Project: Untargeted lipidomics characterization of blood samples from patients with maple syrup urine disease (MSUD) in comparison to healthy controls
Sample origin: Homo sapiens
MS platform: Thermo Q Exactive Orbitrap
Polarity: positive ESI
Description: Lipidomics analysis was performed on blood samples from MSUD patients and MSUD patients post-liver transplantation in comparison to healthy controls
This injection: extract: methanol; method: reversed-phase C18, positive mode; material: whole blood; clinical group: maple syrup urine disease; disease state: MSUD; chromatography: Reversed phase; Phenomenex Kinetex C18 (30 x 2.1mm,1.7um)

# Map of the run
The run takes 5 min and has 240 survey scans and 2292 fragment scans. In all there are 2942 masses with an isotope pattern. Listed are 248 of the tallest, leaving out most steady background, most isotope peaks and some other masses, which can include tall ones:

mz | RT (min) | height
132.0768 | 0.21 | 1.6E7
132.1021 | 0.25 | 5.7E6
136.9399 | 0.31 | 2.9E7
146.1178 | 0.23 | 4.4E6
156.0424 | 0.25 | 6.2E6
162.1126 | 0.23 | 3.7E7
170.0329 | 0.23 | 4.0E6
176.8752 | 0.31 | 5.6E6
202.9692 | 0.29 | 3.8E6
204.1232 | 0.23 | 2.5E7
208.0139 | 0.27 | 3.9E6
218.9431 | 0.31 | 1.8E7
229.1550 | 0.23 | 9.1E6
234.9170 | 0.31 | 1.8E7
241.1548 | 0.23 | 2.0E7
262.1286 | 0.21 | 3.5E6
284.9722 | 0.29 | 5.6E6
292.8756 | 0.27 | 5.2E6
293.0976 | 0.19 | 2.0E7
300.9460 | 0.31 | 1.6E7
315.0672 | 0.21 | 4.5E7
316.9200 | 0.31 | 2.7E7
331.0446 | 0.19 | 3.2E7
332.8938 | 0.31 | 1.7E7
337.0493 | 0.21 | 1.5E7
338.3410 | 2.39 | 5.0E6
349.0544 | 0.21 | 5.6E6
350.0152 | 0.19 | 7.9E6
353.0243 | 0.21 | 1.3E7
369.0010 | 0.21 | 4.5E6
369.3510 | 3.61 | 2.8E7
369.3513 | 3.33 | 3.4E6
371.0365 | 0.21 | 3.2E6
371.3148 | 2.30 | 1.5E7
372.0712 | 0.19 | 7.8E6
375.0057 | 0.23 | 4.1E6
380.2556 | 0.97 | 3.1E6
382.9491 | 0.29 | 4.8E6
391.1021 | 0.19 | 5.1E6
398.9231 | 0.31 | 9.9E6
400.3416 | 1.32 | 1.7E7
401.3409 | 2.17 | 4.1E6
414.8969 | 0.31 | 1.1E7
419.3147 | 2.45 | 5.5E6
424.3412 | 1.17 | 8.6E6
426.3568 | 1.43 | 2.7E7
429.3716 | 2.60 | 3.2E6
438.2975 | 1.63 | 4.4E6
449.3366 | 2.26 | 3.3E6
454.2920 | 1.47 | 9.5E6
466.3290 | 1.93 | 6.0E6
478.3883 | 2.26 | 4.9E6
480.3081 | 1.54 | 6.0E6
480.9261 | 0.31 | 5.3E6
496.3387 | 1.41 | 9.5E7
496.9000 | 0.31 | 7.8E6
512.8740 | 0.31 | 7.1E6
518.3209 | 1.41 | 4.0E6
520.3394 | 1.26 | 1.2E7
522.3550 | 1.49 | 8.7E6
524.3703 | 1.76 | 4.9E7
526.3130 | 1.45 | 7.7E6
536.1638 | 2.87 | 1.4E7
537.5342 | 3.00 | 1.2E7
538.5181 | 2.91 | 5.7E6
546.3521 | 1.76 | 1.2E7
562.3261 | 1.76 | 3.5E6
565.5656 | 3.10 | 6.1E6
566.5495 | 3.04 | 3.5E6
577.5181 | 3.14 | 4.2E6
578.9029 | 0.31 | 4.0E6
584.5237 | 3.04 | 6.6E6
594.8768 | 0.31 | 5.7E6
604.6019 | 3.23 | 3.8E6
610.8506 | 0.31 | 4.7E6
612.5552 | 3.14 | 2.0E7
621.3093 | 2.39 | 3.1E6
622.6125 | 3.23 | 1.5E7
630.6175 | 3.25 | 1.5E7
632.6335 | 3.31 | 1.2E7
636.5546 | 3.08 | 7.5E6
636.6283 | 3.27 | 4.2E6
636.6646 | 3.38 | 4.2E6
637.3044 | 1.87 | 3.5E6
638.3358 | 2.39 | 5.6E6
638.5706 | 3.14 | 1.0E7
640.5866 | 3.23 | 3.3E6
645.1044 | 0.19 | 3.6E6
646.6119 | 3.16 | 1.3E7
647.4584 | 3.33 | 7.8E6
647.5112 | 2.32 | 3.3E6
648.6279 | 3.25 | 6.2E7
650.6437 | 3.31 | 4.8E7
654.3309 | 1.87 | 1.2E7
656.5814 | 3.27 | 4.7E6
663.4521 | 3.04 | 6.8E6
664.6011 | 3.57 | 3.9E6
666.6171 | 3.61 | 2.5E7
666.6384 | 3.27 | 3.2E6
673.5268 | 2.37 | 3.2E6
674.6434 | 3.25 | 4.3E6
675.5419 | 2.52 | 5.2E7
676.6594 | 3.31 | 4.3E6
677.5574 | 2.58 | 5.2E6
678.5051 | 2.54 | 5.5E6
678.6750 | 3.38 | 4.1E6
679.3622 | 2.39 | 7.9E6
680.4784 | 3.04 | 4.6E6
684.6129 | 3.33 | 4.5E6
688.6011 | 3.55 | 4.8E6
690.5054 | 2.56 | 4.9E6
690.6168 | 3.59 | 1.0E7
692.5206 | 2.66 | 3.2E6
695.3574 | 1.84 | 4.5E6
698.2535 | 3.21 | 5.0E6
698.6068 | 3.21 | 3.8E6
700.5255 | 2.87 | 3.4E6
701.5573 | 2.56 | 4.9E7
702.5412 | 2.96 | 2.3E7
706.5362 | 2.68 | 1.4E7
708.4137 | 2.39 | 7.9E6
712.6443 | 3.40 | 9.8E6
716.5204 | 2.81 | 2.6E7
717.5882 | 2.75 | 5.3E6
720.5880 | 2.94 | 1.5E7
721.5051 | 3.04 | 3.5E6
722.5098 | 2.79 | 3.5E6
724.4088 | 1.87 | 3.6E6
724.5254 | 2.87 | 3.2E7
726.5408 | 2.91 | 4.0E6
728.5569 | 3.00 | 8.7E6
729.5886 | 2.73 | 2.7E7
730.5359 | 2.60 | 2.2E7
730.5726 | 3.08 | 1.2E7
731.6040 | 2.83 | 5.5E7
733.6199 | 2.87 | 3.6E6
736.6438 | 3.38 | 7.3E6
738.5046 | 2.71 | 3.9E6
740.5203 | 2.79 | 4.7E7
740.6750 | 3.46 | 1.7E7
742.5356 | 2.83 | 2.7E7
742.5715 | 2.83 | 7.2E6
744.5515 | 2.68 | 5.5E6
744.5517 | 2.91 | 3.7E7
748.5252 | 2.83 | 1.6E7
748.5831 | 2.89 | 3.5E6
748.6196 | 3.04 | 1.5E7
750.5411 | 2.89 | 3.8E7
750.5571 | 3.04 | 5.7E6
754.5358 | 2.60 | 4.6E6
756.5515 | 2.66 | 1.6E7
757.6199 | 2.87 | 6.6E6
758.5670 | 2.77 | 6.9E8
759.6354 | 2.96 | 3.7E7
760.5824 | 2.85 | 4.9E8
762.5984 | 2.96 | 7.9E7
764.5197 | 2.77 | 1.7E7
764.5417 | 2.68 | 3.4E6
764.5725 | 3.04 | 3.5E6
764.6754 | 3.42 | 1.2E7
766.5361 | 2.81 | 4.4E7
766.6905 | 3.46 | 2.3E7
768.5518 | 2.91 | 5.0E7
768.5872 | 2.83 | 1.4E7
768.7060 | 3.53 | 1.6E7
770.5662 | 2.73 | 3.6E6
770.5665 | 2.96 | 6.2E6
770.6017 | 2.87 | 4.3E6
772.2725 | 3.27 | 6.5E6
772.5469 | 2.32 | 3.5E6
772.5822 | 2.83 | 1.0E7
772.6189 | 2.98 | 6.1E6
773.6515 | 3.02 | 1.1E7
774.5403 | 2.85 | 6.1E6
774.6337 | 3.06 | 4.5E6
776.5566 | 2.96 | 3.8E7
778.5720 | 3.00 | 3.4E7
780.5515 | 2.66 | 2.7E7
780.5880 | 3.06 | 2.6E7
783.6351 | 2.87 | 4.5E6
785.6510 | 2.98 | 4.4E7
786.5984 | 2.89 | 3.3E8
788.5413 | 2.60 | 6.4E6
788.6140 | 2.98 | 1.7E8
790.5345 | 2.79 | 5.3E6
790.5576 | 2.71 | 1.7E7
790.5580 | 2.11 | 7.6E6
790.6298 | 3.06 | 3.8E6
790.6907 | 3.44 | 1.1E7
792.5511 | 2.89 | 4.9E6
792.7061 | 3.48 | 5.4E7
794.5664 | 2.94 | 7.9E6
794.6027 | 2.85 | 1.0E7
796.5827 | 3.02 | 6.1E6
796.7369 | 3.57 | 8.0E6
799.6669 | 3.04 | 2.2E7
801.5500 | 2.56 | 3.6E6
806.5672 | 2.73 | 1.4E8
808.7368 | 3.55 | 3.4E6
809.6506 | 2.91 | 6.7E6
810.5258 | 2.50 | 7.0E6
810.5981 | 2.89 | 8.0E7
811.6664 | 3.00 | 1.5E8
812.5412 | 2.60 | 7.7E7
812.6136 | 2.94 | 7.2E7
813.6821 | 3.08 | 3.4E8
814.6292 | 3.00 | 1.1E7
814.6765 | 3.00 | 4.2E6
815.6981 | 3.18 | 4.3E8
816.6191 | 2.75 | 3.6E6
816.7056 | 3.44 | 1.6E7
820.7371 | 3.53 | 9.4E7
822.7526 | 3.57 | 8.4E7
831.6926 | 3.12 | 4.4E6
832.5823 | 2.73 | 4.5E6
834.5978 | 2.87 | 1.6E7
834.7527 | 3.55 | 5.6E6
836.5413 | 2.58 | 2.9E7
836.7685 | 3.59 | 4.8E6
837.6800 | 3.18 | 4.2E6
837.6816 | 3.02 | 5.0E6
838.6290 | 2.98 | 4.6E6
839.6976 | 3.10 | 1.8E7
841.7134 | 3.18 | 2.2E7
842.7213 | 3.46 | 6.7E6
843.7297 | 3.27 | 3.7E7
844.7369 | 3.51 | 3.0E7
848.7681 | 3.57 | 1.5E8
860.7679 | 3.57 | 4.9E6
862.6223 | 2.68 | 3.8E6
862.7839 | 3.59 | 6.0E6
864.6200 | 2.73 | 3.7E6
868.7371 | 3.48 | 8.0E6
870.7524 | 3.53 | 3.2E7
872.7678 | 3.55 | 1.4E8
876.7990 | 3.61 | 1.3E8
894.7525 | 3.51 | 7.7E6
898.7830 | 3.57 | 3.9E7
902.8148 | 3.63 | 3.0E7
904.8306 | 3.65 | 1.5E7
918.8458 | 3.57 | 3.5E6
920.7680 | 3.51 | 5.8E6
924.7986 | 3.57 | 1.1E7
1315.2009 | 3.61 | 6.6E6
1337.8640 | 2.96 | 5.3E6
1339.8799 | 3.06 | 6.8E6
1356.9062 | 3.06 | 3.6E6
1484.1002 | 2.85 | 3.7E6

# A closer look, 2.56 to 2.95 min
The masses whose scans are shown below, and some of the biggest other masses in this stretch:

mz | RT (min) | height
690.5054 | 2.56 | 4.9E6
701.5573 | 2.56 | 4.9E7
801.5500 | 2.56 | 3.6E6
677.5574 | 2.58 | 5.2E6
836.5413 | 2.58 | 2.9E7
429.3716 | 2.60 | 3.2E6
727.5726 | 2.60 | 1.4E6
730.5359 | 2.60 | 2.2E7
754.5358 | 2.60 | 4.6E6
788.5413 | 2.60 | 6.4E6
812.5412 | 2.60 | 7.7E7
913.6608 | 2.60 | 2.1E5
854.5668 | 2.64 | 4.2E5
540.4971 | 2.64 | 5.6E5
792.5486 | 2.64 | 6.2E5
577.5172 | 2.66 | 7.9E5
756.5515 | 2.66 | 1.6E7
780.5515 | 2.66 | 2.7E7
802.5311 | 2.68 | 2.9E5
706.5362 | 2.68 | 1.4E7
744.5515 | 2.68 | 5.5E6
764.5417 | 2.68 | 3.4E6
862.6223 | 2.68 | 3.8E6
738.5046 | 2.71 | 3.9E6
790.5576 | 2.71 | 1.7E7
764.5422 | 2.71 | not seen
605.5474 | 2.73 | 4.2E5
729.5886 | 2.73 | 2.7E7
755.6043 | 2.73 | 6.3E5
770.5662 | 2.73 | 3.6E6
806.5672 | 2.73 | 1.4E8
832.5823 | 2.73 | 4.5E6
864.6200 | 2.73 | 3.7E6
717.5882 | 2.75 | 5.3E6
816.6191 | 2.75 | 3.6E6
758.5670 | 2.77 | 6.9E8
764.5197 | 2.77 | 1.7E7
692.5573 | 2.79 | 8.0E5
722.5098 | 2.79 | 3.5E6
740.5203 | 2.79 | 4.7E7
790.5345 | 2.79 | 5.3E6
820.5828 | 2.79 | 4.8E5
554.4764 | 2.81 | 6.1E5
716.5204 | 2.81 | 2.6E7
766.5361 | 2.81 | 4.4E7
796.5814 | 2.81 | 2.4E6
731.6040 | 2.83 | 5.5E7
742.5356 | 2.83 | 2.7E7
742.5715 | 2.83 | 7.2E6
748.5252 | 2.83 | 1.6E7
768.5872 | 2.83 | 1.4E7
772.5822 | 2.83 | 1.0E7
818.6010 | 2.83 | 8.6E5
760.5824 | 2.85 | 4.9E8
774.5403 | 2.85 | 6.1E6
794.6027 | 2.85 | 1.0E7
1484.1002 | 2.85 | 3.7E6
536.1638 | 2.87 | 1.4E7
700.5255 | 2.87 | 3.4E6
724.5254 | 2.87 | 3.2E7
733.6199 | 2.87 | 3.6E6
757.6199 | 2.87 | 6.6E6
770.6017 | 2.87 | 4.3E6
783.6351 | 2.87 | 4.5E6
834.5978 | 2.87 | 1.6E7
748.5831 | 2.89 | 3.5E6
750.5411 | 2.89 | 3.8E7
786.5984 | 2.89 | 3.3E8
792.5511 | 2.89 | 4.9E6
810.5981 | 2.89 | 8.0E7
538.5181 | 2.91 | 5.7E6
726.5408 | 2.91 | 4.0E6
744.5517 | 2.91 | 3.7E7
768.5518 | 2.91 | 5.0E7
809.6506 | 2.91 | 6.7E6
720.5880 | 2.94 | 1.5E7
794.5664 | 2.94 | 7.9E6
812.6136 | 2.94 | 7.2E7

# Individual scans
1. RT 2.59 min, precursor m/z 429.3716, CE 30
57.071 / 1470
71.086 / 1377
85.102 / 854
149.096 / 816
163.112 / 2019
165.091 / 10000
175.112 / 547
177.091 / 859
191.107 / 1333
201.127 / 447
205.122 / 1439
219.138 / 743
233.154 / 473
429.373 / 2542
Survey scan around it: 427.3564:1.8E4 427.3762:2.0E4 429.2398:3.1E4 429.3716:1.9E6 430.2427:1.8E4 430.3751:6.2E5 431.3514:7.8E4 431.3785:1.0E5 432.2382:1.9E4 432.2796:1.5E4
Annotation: Composition C29H49O2+; not identified further. Confidence 0.99. Likely class: Prenol lipids.
Annotated peaks: 429.373 C29H49O2+ (precursor); 233.154 C15H21O2+; 201.127 C14H17O+; 191.107 C12H15O2+; 175.112 C12H15O+; 165.091 C10H13O2+; 163.112 C11H15O+; 149.096 C10H13O+; 85.102 C6H13+; 71.086 C5H11+; 57.071 C4H9+
Chance of each structure: Cc1c(C)c2c(c(C)c1O)C=CC(C)(CCCC(C)CCCC(C)CCCC(C)C)O2 as [M+H]+ (0.12); Tocopherylquinone, CC1=C(C)C(=O)C(CCC(C)(O)CCCC(C)CCCC(C)CCCC(C)C)=C(C)C1=O as [M+H-H2O]+ (0.09); Cc1c(C)c2c(c(C)c1O)CCC(C)(CCCC(C)CCCC(C)CCCC(C)(C)O)O2 as [M+H-H2O]+ (0.04); 13-hydroxy-alpha-tocopherol, Cc1c(C)c2c(c(C)c1O)CCC(C)(CCCC(C)CCCC(C)CCCC(C)CO)O2 as [M+H-H2O]+ (0.03); not listed (0.72)

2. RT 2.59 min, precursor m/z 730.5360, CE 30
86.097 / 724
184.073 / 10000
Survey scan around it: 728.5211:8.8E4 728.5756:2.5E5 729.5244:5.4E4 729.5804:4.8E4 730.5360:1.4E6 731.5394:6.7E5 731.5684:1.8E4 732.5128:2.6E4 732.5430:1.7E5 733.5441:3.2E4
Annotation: Composition C40H77NO8P+; not identified further. Confidence 1.00. Likely class: Glycerophospholipids.
Annotated peaks: 86.097 C5H12N+

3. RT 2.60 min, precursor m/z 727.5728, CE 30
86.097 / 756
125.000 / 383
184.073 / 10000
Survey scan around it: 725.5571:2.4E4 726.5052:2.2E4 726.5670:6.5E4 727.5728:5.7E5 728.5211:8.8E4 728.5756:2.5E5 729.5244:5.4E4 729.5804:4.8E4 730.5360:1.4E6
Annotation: Level 3: SM 36:3;O2 | C41H79N2O6P | [M+H]+. Sum composition; the individual chains are not resolved.
Annotated peaks: 184.073 C5H15NO4P+; 86.097 C5H12N+

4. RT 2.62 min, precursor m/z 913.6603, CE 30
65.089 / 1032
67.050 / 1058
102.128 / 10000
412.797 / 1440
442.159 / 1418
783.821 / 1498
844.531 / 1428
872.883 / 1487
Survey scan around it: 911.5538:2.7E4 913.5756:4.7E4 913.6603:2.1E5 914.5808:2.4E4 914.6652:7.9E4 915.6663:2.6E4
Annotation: Tentative composition C48H95N2NaO10P+. Another ion of the same compound would help confirm this. Confidence 0.52.
Annotated peaks: 102.128 C6H16N+

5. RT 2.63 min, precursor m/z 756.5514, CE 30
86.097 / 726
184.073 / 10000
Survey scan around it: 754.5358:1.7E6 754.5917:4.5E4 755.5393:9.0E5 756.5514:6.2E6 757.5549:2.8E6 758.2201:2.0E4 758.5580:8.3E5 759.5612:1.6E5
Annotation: Composition C42H79NO8P+; not identified further. Confidence 1.00. Likely class: Glycerophospholipids.
Annotated peaks: 86.097 C5H12N+

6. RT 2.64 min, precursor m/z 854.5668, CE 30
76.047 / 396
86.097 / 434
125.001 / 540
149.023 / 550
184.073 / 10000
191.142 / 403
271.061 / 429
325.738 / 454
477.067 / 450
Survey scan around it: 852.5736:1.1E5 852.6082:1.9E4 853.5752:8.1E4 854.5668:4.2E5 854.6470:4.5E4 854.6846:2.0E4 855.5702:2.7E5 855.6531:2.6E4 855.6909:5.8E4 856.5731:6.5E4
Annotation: Fragments are those of a phosphatidylcholine. Mass fits PC 42:10, C50H80NO8P, as [M+H]+. Only the total of carbons and double bonds is known.
Annotated peaks: 271.061 C15H11O5+; 184.073 C5H15NO4P+; 149.023 C8H5O3+; 125.001 C2H6O4P+; 86.097 C5H12N+

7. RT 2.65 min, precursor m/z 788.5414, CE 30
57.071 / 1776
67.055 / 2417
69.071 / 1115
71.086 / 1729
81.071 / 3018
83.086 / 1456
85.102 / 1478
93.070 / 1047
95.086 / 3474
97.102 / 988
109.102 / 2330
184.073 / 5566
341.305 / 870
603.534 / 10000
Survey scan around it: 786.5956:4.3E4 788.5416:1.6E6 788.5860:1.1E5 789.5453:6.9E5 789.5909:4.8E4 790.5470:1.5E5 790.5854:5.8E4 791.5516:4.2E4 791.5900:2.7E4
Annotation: PS 36:2, C42H78NO10P, [M+H]+; phosphatidylserine by its class-specific fragments. Only the total of carbons and double bonds is known.
Annotated peaks: 109.102 C8H13+; 97.102 C7H13+; 95.086 C7H11+; 93.070 C7H9+; 85.102 C6H13+; 83.086 C6H11+; 81.071 C6H9+; 71.086 C5H11+; 69.071 C5H9+; 67.055 C5H7+; 57.071 C4H9+

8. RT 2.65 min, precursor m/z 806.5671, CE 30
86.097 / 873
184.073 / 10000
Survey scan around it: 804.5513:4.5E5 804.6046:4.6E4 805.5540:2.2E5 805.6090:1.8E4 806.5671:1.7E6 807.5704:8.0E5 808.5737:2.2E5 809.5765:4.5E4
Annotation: Fragments are those of a phosphatidylcholine. Mass fits PC 38:6, C46H80NO8P, as [M+H]+.
Annotated peaks: 184.073 C5H15NO4P+; 86.097 C5H12N+

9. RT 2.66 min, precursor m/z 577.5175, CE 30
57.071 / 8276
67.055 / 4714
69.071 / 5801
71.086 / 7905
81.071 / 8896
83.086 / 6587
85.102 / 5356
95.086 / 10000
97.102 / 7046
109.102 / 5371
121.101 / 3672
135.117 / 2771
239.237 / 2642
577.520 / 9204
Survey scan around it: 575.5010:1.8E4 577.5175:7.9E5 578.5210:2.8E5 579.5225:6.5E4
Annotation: Composition C37H69O4+; not identified further. Confidence 1.00. Likely class: Glycerolipids.
Annotated peaks: 577.520 C37H69O4+ (precursor); 239.237 C16H31O+; 135.117 C10H15+; 121.101 C9H13+; 109.102 C8H13+; 97.102 C7H13+; 95.086 C7H11+; 85.102 C6H13+; 83.086 C6H11+; 81.071 C6H9+; 71.086 C5H11+; 69.071 C5H9+; 67.055 C5H7+; 57.071 C4H9+

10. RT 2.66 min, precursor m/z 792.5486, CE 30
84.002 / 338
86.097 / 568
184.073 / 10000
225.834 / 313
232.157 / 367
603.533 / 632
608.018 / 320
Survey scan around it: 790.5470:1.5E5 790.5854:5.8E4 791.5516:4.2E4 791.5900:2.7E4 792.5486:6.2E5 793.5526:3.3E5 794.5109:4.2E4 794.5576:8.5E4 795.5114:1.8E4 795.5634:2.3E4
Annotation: Composition C45H79NO8P+; not identified further. Confidence 0.90. Likely class: Glycerophospholipids. A better scan would help confirm this.
Annotated peaks: 184.073 C5H15NO4P+; 86.097 C5H12N+

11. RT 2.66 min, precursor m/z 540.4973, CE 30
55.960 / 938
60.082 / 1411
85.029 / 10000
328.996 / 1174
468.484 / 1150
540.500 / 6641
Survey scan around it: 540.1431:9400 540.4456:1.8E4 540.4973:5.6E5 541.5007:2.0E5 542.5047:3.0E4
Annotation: Composition C33H66NO4+; not identified further. Confidence 0.97. Likely class: Fatty Acyls.
Annotated peaks: 540.500 C33H66NO4+ (precursor); 85.029 C4H5O2+; 60.082 C3H10N+

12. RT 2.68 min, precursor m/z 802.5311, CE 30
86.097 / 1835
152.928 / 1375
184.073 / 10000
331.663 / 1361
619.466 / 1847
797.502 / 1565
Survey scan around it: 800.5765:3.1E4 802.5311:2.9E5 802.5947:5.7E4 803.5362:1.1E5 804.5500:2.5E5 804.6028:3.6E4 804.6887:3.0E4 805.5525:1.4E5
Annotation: Tentative composition C44H78NNaO8P+. Another ion of the same compound would help confirm this. Confidence 0.73.
Annotated peaks: 86.097 C5H12N+

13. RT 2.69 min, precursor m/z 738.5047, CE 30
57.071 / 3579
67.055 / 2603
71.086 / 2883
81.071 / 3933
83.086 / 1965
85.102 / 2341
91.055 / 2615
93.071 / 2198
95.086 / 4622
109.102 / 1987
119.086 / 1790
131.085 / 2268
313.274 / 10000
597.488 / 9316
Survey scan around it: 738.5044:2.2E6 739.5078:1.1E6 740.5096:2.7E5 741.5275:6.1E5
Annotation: phosphatidylethanolamine; PE 36:5; C41H72NO8P; [M+H]+.
Annotated peaks: 131.085 C10H11+; 119.086 C9H11+; 109.102 C8H13+; 95.086 C7H11+; 93.071 C7H9+; 91.055 C7H7+; 85.102 C6H13+; 83.086 C6H11+; 81.071 C6H9+; 71.086 C5H11+; 67.055 C5H7+; 57.071 C4H9+

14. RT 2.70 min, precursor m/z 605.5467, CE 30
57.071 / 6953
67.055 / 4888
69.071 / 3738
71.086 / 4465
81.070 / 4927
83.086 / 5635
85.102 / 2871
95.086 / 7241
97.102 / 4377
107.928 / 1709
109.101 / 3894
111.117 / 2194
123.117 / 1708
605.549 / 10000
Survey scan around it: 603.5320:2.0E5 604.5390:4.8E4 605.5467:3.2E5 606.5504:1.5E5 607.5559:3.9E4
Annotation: No confident formula. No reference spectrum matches.

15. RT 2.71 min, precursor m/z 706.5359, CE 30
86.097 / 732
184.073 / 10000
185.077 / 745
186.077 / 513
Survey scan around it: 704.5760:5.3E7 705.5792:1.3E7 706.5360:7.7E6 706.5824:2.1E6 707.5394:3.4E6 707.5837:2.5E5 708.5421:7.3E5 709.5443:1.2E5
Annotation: PC 30:0, C38H76NO8P, [M+H]+; phosphatidylcholine by its class-specific fragments. Sum composition; the individual chains are not resolved.
Annotated peaks: 184.073 C5H15NO4P+; 86.097 C5H12N+

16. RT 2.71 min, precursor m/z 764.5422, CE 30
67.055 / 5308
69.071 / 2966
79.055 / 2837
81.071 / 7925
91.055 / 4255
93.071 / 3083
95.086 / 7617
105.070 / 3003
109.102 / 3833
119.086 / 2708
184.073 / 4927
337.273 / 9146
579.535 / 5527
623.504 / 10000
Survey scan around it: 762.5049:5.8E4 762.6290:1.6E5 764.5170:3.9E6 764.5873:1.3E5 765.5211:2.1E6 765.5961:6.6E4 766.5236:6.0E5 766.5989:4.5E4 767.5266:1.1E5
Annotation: Fragments are those of a phosphatidylserine. Mass fits PS 34:0, C40H78NO10P, as [M+H]+. Only the total of carbons and double bonds is known.
Annotated peaks: 623.504 C34H72O7P+; 119.086 C9H11+; 109.102 C8H13+; 105.070 C8H9+; 95.086 C7H11+; 93.071 C7H9+; 91.055 C7H7+; 81.071 C6H9+; 79.055 C6H7+; 69.071 C5H9+; 67.055 C5H7+

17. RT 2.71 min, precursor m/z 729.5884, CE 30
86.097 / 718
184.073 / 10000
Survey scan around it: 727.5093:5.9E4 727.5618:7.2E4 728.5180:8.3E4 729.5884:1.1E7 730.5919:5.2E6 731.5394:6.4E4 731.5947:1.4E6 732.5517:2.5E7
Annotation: SM 36:2;O2, C41H81N2O6P, [M+H]+; sphingomyelin by its class-specific fragments.
Annotated peaks: 184.073 C5H15NO4P+; 86.097 C5H12N+

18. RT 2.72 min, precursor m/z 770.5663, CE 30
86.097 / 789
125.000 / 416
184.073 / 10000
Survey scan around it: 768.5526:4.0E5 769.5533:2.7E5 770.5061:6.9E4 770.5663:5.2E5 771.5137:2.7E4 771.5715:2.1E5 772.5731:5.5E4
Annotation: Tentative composition C43H81NO8P+. Confidence 0.81.
Annotated peaks: 184.073 C5H15NO4P+; 125.000 C2H6O4P+; 86.097 C5H12N+

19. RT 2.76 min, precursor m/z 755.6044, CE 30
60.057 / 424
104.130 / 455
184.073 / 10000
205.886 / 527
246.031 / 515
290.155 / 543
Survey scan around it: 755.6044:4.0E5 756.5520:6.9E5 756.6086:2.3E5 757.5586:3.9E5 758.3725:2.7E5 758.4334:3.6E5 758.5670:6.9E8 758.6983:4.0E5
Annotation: Lipid: SM 38:3;O2 (C43H83N2O6P, [M+H]+).
Annotated peaks: 290.155 C20H20NO+; 184.073 C5H15NO4P+

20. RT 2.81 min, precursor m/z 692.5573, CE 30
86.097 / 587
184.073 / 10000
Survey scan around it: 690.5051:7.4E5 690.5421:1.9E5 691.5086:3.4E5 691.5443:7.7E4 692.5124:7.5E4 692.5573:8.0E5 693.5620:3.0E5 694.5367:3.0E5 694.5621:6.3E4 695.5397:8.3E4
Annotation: Lipid: PC O-30:0 (C38H78NO7P, [M+H]+). Sum composition; the individual chains are not resolved.
Annotated peaks: 184.073 C5H15NO4P+; 86.097 C5H12N+

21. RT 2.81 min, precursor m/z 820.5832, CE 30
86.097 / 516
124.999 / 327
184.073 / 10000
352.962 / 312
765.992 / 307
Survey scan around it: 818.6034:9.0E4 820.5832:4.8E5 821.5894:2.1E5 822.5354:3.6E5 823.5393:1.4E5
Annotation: Composition C47H83NO8P+; not identified further. Confidence 0.99. Likely class: Glycerophospholipids.
Annotated peaks: 86.097 C5H12N+

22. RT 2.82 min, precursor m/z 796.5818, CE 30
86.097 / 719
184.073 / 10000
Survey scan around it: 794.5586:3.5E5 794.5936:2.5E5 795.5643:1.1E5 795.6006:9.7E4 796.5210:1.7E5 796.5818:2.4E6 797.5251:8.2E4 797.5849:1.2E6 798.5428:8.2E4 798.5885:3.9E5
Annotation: Composition C45H83NO8P+; not identified further. Confidence 1.00. Likely class: Glycerophospholipids.
Annotated peaks: 86.097 C5H12N+

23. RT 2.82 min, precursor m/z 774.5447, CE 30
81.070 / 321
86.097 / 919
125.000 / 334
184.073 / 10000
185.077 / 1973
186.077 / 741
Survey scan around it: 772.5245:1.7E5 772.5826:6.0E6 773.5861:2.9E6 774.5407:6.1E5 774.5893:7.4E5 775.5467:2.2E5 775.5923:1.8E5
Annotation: C45H77NO7P+; most likely C45H76NO7P as [M+H]+. No structure assigned. Confidence 0.86. Likely class: Glycerophospholipids. The spectrum may be mixed.
Annotated peaks: 184.073 C5H15NO4P+; 86.097 C5H12N+

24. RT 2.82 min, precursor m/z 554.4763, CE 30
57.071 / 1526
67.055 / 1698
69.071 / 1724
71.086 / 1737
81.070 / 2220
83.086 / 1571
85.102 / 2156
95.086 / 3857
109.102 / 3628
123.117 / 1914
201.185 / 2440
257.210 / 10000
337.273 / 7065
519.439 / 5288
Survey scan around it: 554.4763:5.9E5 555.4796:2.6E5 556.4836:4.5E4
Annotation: Composition C33H64NO5+; not identified further.

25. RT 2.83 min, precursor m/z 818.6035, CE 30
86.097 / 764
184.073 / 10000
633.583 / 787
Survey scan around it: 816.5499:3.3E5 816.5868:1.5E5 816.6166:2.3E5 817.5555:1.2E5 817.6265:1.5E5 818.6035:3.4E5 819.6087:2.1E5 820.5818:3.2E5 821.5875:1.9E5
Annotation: Lipid: PC O-40:7 (C48H84NO7P, [M+H]+). Sum composition; the individual chains are not resolved.
Annotated peaks: 633.583 C41H77O4+; 86.097 C5H12N+

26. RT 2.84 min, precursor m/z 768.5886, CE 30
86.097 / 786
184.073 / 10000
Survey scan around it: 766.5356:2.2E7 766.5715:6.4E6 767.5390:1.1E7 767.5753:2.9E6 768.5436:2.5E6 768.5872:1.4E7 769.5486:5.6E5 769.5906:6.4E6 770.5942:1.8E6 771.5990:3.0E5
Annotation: ether phosphatidylcholine; PC O-36:4; C44H82NO7P; [M+H]+. Sum composition; the individual chains are not resolved.
Annotated peaks: 86.097 C5H12N+

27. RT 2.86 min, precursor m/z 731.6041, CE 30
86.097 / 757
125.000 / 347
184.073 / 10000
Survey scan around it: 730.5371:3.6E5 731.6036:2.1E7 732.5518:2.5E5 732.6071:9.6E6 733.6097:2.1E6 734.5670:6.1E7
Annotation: Composition C41H84N2O6P+; not identified further.

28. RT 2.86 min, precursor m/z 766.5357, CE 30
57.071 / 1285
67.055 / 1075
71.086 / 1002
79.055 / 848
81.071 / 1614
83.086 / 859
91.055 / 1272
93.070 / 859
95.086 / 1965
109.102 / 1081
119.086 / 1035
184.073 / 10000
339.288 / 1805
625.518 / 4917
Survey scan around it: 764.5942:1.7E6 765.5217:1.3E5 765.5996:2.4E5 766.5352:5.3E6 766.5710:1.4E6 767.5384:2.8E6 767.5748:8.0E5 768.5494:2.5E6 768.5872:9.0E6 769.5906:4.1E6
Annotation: Composition C43H77NO8P+; not identified further. Confidence 1.00. Likely class: Glycerophospholipids.
Annotated peaks: 184.073 C5H15NO4P+; 119.086 C9H11+; 109.102 C8H13+; 95.086 C7H11+; 93.070 C7H9+; 91.055 C7H7+; 83.086 C6H11+; 81.071 C6H9+; 79.055 C6H7+; 71.086 C5H11+; 67.055 C5H7+; 57.071 C4H9+

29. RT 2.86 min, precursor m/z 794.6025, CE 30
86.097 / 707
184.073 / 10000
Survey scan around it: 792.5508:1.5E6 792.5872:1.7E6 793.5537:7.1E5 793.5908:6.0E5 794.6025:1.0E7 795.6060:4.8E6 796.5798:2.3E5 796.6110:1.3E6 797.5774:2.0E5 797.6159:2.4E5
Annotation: [M+H]+ of PC O-38:5, C46H84NO7P (rule-based lipid annotation).
Annotated peaks: 86.097 C5H12N+

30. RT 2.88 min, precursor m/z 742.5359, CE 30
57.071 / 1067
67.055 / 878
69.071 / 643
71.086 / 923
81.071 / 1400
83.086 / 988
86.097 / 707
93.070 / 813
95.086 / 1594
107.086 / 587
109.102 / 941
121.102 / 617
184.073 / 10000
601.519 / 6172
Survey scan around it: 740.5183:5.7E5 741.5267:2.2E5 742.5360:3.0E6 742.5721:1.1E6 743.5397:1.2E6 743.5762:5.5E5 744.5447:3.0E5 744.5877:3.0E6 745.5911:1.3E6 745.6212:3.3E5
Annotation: Composition C39H78NNaO8P+; not identified further. Confidence 0.92. Likely class: Glycerophospholipids. Another ion of the same compound would help confirm this.
Annotated peaks: 601.519 C37H70NaO4+; 121.102 C9H13+; 109.102 C8H13+; 107.086 C8H11+; 95.086 C7H11+; 93.070 C7H9+; 86.097 C5H12N+; 83.086 C6H11+; 81.071 C6H9+; 71.086 C5H11+; 69.071 C5H9+; 67.055 C5H7+; 57.071 C4H9+

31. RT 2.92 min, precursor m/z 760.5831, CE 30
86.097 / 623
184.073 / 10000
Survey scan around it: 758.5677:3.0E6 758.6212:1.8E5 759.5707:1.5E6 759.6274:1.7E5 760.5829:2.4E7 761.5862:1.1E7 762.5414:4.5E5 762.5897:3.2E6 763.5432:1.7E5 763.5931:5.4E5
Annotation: C42H83NO8P+; most likely C42H82NO8P as [M+H]+. No structure assigned. Confidence 0.94. Likely class: Glycerophospholipids.
Annotated peaks: 184.073 C5H15NO4P+; 86.097 C5H12N+

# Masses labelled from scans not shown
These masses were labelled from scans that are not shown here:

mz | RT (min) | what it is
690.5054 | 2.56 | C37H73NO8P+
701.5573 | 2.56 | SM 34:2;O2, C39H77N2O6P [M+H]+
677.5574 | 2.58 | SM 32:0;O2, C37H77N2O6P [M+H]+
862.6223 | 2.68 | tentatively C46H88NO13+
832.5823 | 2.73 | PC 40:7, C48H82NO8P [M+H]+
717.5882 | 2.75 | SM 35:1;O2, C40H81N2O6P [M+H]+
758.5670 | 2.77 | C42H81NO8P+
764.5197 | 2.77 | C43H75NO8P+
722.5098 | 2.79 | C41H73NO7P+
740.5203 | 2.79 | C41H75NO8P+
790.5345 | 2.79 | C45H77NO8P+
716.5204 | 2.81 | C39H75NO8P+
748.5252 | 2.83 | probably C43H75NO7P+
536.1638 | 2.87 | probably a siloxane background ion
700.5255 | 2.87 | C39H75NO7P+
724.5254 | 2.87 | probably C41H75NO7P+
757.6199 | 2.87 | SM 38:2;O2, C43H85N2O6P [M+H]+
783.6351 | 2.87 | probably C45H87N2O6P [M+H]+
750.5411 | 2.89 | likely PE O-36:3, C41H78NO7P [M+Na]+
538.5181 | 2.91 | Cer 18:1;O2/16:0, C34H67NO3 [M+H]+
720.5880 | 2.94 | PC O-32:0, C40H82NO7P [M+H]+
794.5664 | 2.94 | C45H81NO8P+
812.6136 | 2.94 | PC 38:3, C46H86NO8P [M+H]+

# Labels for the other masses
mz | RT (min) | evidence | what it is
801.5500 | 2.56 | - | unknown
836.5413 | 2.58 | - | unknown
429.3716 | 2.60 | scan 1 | C29H49O2+
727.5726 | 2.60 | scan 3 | SM 36:3;O2, C41H79N2O6P [M+H]+
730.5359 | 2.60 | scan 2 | C40H77NO8P+
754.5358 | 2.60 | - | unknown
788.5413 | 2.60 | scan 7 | PS 36:2, C42H78NO10P [M+H]+
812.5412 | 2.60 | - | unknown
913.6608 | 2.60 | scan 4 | tentatively C48H95N2NaO10P+
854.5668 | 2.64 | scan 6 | PC 42:10, C50H80NO8P [M+H]+
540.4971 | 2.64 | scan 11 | C33H66NO4+
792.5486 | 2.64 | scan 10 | probably C45H79NO8P+
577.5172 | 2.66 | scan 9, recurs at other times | C37H69O4+ (perhaps background, or a peak's tail)
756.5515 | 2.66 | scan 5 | C42H79NO8P+
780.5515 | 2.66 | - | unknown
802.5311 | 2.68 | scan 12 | tentatively C44H78NNaO8P+
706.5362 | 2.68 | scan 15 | PC 30:0, C38H76NO8P [M+H]+
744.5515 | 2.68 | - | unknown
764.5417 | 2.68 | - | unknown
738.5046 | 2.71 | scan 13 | PE 36:5, C41H72NO8P [M+H]+
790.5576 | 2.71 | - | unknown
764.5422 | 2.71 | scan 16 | PS 34:0, C40H78NO10P [M+H]+ (not in the survey scan, so doubtful)
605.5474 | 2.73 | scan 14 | unknown
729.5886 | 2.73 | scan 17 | SM 36:2;O2, C41H81N2O6P [M+H]+
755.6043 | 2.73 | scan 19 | SM 38:3;O2, C43H83N2O6P [M+H]+
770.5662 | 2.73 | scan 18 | tentatively C43H81NO8P+
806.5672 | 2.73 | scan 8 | PC 38:6, C46H80NO8P [M+H]+
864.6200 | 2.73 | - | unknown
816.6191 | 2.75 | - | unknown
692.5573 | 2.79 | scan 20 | PC O-30:0, C38H78NO7P [M+H]+
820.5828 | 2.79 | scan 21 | C47H83NO8P+
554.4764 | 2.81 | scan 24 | probably C33H64NO5+
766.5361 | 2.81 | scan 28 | C43H77NO8P+
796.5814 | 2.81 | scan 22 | C45H83NO8P+
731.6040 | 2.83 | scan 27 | probably C41H84N2O6P+
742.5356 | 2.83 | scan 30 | probably C39H78NNaO8P+
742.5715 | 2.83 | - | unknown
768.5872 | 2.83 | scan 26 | PC O-36:4, C44H82NO7P [M+H]+
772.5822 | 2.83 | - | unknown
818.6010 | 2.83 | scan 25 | PC O-40:7, C48H84NO7P [M+H]+
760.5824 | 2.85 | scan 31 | probably C42H82NO8P [M+H]+
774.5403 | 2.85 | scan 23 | probably C45H76NO7P [M+H]+ (the spectrum may be mixed)
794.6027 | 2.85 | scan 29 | PC O-38:5, C46H84NO7P [M+H]+
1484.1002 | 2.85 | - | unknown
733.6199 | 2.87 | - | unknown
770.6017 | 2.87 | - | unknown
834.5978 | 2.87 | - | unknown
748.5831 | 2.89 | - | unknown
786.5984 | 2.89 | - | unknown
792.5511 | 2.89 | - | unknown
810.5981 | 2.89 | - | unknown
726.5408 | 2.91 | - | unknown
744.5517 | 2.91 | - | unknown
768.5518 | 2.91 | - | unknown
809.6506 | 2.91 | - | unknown